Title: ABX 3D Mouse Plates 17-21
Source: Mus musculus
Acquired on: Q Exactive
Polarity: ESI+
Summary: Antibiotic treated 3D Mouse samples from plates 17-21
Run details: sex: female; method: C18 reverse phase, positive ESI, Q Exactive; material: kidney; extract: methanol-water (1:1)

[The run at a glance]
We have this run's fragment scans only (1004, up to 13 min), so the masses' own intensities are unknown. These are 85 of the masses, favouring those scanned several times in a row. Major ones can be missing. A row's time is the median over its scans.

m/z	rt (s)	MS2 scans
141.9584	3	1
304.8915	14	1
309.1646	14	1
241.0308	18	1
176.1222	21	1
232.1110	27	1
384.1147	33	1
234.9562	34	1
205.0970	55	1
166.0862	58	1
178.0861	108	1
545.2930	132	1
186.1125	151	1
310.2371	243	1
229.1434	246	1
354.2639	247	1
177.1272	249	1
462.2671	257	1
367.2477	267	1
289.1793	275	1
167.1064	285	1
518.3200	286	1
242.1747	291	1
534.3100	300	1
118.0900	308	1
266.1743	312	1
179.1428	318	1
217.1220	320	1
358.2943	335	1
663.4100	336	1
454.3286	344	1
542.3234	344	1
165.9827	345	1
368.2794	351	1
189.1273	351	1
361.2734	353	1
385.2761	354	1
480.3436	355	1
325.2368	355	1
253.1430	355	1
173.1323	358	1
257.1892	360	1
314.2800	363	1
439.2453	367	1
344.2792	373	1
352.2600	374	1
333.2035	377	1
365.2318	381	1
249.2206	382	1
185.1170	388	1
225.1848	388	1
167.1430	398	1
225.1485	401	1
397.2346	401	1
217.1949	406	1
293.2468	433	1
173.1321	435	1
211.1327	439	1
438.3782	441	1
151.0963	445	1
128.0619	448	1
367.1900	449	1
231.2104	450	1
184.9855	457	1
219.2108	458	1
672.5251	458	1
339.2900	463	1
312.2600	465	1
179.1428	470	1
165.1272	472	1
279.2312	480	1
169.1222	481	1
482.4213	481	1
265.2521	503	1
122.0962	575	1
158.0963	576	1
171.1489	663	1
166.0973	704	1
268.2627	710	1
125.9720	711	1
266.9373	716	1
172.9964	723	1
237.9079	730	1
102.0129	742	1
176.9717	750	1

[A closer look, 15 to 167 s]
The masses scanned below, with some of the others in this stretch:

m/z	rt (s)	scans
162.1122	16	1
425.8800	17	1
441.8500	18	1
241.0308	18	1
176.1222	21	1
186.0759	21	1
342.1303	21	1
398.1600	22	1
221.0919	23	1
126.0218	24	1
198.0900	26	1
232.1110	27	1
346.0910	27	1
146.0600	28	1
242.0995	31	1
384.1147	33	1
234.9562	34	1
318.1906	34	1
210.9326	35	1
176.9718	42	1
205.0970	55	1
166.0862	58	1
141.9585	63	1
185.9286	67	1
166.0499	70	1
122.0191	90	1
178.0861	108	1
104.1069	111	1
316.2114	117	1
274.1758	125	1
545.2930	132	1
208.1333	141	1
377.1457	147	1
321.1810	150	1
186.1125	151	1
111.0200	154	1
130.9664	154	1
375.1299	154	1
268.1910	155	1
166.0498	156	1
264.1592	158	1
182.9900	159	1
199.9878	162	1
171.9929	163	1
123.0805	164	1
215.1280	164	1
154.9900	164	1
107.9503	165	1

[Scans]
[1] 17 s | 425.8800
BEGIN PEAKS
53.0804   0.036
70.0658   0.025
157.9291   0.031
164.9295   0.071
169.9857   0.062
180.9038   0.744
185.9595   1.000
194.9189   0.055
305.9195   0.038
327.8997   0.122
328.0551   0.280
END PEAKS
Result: Likely inorganic or metal-containing ion.

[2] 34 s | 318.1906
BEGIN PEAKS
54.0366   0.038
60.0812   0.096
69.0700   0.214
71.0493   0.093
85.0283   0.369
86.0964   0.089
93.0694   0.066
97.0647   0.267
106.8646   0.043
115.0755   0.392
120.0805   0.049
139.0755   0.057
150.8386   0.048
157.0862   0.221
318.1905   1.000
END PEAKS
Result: acylcarnitine; CAR 8:1;O2; C15H27NO6; [M+H]+. The places of the oxygens and of any double bond are not determined.
Fragment ions: 60.0812: C3H10N+; 69.0700: C5H9+; 71.0493: C4H7O+; 85.0283: C4H5O2+; 86.0964: C5H12N+; 93.0694: C7H9+; 97.0647: C6H9O+; 115.0755: C6H11O2+; 120.0805: C8H10N+; 139.0755: C8H11O2+; 157.0862: C8H13O3+; 318.1905: precursor

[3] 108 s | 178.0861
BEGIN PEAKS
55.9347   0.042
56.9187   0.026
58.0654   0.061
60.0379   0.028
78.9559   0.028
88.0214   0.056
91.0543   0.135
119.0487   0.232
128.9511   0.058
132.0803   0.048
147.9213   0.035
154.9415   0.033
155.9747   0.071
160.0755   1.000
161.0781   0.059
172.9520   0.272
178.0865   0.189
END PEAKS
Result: [M+H]+ of C10H11NO2; best candidate, uncertain: 5-Hydroxytryptophol, OCCc1c[nH]c2ccc(O)cc12.
Ranked candidates for C10H11NO2 [M+H]+: 5-Hydroxytryptophol, OCCc1c[nH]c2ccc(O)cc12, p=0.61; something else, p=0.39
Fragment ions: 58.0654: C3H8N+; 91.0543: C7H7+ (C3H5NO2 lost); 119.0487: C8H7O+ (C2H5NO lost); 132.0803: C9H10N+ (CH2O2 lost); 160.0755: C10H10NO+ (H2O lost); 178.0865: precursor

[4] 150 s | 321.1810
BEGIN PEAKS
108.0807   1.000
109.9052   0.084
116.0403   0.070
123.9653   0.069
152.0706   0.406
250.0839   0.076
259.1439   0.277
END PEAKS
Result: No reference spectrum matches. Ranked ion formulas (unconfirmed): C17H25N2O4+ 0.22. Low-mass fragments fit 152.0706 C8H10NO2+, 108.0807 C7H10N+.

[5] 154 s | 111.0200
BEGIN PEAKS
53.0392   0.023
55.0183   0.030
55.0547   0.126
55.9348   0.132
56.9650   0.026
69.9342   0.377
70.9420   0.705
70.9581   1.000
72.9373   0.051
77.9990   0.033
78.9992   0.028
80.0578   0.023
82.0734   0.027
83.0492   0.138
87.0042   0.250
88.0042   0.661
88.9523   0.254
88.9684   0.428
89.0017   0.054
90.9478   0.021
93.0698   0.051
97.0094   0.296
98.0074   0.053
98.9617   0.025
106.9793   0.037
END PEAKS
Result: Likely inorganic or metal-containing ion. This scan alone may not settle the call.

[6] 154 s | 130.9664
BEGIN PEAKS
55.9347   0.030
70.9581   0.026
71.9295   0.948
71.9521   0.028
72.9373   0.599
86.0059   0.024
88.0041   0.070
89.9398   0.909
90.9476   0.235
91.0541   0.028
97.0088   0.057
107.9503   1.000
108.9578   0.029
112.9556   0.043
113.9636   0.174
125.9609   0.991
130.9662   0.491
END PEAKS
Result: Likely inorganic or metal-containing ion.

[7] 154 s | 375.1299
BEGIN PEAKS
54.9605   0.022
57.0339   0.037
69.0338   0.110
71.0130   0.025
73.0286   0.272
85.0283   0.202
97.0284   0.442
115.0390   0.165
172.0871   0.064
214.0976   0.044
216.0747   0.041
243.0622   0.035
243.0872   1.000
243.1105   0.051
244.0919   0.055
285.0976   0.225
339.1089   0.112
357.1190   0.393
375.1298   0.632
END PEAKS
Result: C17H19N4O6+; most likely C17H18N4O6 as [M+H]+. No structure assigned. Likely class: Pteridines and derivatives.
Fragment ions: 69.0338: C4H5O+; 73.0286: C3H5O2+; 85.0283: C4H5O2+; 97.0284: C5H5O2+; 115.0390: C5H7O3+; 172.0871: C10H10N3+; 214.0976: C12H12N3O+; 243.0872: C12H11N4O2+; 285.0976: C14H13N4O3+ (C3H6O3 lost); 339.1089: C17H15N4O4+ (2 H2O lost); 357.1190: C17H17N4O5+ (H2O lost); 375.1298: precursor

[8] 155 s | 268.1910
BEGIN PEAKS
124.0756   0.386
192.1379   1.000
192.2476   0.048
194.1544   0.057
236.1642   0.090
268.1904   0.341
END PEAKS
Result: C15H26NO3+; most likely C15H25NO3 as [M+H]+. No structure assigned.
Fragment ions: 124.0756: C7H10NO+; 192.1379: C12H18NO+ (C3H8O2 lost); 194.1544: C12H20NO+ (C3H6O2 lost); 236.1642: C14H22NO2+ (CH4O lost); 268.1904: precursor

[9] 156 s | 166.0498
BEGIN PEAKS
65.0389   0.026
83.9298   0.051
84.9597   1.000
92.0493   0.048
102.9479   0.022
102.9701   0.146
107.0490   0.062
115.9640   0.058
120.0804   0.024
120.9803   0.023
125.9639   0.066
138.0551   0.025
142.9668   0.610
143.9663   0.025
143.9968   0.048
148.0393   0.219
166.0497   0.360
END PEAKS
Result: Reads as calcium adduct ion (CaC2H12N3O3+).

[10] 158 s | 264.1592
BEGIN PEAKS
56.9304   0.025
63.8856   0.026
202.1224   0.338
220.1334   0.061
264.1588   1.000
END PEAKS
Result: C15H22NO3+; most likely C15H21NO3 as [M+H]+. No structure assigned.
Ranked candidates for C15H21NO3 [M+H]+: CC12C3CCC4(OCCO4)C1C=CCCC2C(=O)N3, p=0.17; something else, p=0.83
Fragment ions: 202.1224: C13H16NO+ (C2H6O2 lost); 220.1334: C13H18NO2+ (C2H4O lost); 264.1588: precursor

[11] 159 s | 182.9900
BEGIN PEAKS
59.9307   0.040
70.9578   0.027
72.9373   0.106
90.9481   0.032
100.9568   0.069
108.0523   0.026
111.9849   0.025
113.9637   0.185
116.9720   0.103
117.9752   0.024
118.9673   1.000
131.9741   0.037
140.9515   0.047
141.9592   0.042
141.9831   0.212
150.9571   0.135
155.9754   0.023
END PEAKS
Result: Likely inorganic or metal-containing ion.

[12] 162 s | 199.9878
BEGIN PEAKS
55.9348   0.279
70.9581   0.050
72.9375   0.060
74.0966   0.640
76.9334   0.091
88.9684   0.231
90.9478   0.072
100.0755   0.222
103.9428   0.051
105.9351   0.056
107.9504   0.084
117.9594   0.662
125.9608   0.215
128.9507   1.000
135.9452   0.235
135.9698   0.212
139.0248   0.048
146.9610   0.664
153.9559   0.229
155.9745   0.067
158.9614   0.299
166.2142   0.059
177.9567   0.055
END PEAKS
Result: Likely inorganic or metal-containing ion.

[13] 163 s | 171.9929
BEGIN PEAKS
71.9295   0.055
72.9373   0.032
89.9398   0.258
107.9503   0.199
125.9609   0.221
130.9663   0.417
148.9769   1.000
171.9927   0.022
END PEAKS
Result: Likely inorganic or metal-containing ion.

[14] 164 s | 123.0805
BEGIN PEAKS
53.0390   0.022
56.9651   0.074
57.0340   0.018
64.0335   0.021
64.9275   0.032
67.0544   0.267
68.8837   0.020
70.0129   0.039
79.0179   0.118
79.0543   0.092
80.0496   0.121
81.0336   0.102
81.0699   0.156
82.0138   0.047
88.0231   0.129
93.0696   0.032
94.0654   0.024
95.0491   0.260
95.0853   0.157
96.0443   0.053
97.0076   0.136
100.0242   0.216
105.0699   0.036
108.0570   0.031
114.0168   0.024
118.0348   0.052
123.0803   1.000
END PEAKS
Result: C8H11O+; most likely C8H10O as [M+H]+. No structure assigned.
Ranked candidates for C8H10O [M+H]+: 4-Ethylphenol, CCc1ccc(O)cc1, p=0.06; 1-Phenylethanol, CC(O)c1ccccc1, p=0.04; 2-Ethylphenol, CCc1ccccc1O, p=0.04; 2-Methylbenzyl alcohol, Cc1ccccc1CO, p=0.03; something else, p=0.83
Fragment ions: 53.0390: C4H5+ (C4H6O lost); 57.0340: C3H5O+ (C5H6 lost); 67.0544: C5H7+ (C3H4O lost); 79.0179: C5H3O+ (C3H8 lost); 79.0543: C6H7+ (C2H4O lost); 81.0336: C5H5O+ (C3H6 lost); 81.0699: C6H9+ (C2H2O lost); 93.0696: C7H9+ (CH2O lost); 95.0491: C6H7O+ (C2H4 lost); 95.0853: C7H11+ (CO lost); 105.0699: C8H9+ (H2O lost); 108.0570: C7H8O+•; 123.0803: precursor

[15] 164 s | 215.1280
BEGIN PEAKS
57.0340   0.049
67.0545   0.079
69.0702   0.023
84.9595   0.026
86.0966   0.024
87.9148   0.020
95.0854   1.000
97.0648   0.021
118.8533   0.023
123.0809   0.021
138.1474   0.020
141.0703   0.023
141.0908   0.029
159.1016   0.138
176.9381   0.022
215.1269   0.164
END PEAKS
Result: C11H19O4+; most likely C11H18O4 as [M+H]+. No structure assigned.
Fragment ions: 57.0340: C3H5O+; 67.0545: C5H7+; 95.0854: C7H11+; 159.1016: C8H15O3+ (C3H4O lost); 215.1269: precursor

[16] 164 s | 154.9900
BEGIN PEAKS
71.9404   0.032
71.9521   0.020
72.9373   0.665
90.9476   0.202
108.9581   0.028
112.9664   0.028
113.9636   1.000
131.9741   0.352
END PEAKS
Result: Likely inorganic or metal-containing ion.

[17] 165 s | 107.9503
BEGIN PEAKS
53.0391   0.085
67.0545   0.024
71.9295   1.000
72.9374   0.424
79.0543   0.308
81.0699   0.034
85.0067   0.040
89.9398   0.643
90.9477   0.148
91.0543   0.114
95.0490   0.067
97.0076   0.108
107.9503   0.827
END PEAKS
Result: Likely inorganic or metal-containing ion.

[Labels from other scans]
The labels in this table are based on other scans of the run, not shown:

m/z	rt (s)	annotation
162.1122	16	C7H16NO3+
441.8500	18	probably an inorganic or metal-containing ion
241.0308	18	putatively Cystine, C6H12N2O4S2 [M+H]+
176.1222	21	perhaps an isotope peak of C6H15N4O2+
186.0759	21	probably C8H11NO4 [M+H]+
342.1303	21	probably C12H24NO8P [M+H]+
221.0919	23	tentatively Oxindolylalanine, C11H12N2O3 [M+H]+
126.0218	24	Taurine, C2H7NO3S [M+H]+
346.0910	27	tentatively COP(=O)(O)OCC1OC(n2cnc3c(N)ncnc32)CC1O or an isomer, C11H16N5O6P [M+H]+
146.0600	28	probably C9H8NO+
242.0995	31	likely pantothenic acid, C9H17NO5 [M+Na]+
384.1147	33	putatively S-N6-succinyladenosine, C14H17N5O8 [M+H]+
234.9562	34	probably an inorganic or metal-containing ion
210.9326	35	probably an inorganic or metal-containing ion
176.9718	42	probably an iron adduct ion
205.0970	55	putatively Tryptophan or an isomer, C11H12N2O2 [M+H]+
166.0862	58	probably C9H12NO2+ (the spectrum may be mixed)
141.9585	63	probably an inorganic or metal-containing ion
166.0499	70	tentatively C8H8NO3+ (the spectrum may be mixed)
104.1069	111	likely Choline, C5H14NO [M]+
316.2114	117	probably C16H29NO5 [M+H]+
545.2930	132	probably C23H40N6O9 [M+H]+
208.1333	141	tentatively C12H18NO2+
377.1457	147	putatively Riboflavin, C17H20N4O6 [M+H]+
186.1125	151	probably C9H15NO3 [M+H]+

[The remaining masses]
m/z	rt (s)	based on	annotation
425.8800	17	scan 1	probably an inorganic or metal-containing ion
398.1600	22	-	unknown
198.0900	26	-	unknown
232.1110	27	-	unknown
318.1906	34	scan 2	CAR 8:1;O2, C15H27NO6 [M+H]+
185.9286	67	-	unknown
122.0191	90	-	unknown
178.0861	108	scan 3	tentatively 5-Hydroxytryptophol, C10H11NO2 [M+H]+
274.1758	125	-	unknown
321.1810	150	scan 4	unknown
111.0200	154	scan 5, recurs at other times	probably an inorganic or metal-containing ion (perhaps background, or a peak's tail)
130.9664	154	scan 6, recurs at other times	probably an inorganic or metal-containing ion (perhaps background, or a peak's tail)
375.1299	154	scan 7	probably C17H18N4O6 [M+H]+
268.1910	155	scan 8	probably C15H25NO3 [M+H]+
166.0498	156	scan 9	probably a calcium adduct ion
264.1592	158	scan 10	probably C15H21NO3 [M+H]+
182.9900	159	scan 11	probably an inorganic or metal-containing ion
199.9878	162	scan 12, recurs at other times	probably an inorganic or metal-containing ion (perhaps background, or a peak's tail)
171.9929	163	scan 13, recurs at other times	probably an inorganic or metal-containing ion (perhaps background, or a peak's tail)
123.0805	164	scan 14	probably C8H10O [M+H]+
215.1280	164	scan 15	probably C11H18O4 [M+H]+
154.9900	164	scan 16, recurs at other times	probably an inorganic or metal-containing ion (perhaps background, or a peak's tail)
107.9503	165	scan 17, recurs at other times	probably an inorganic or metal-containing ion (perhaps background, or a peak's tail)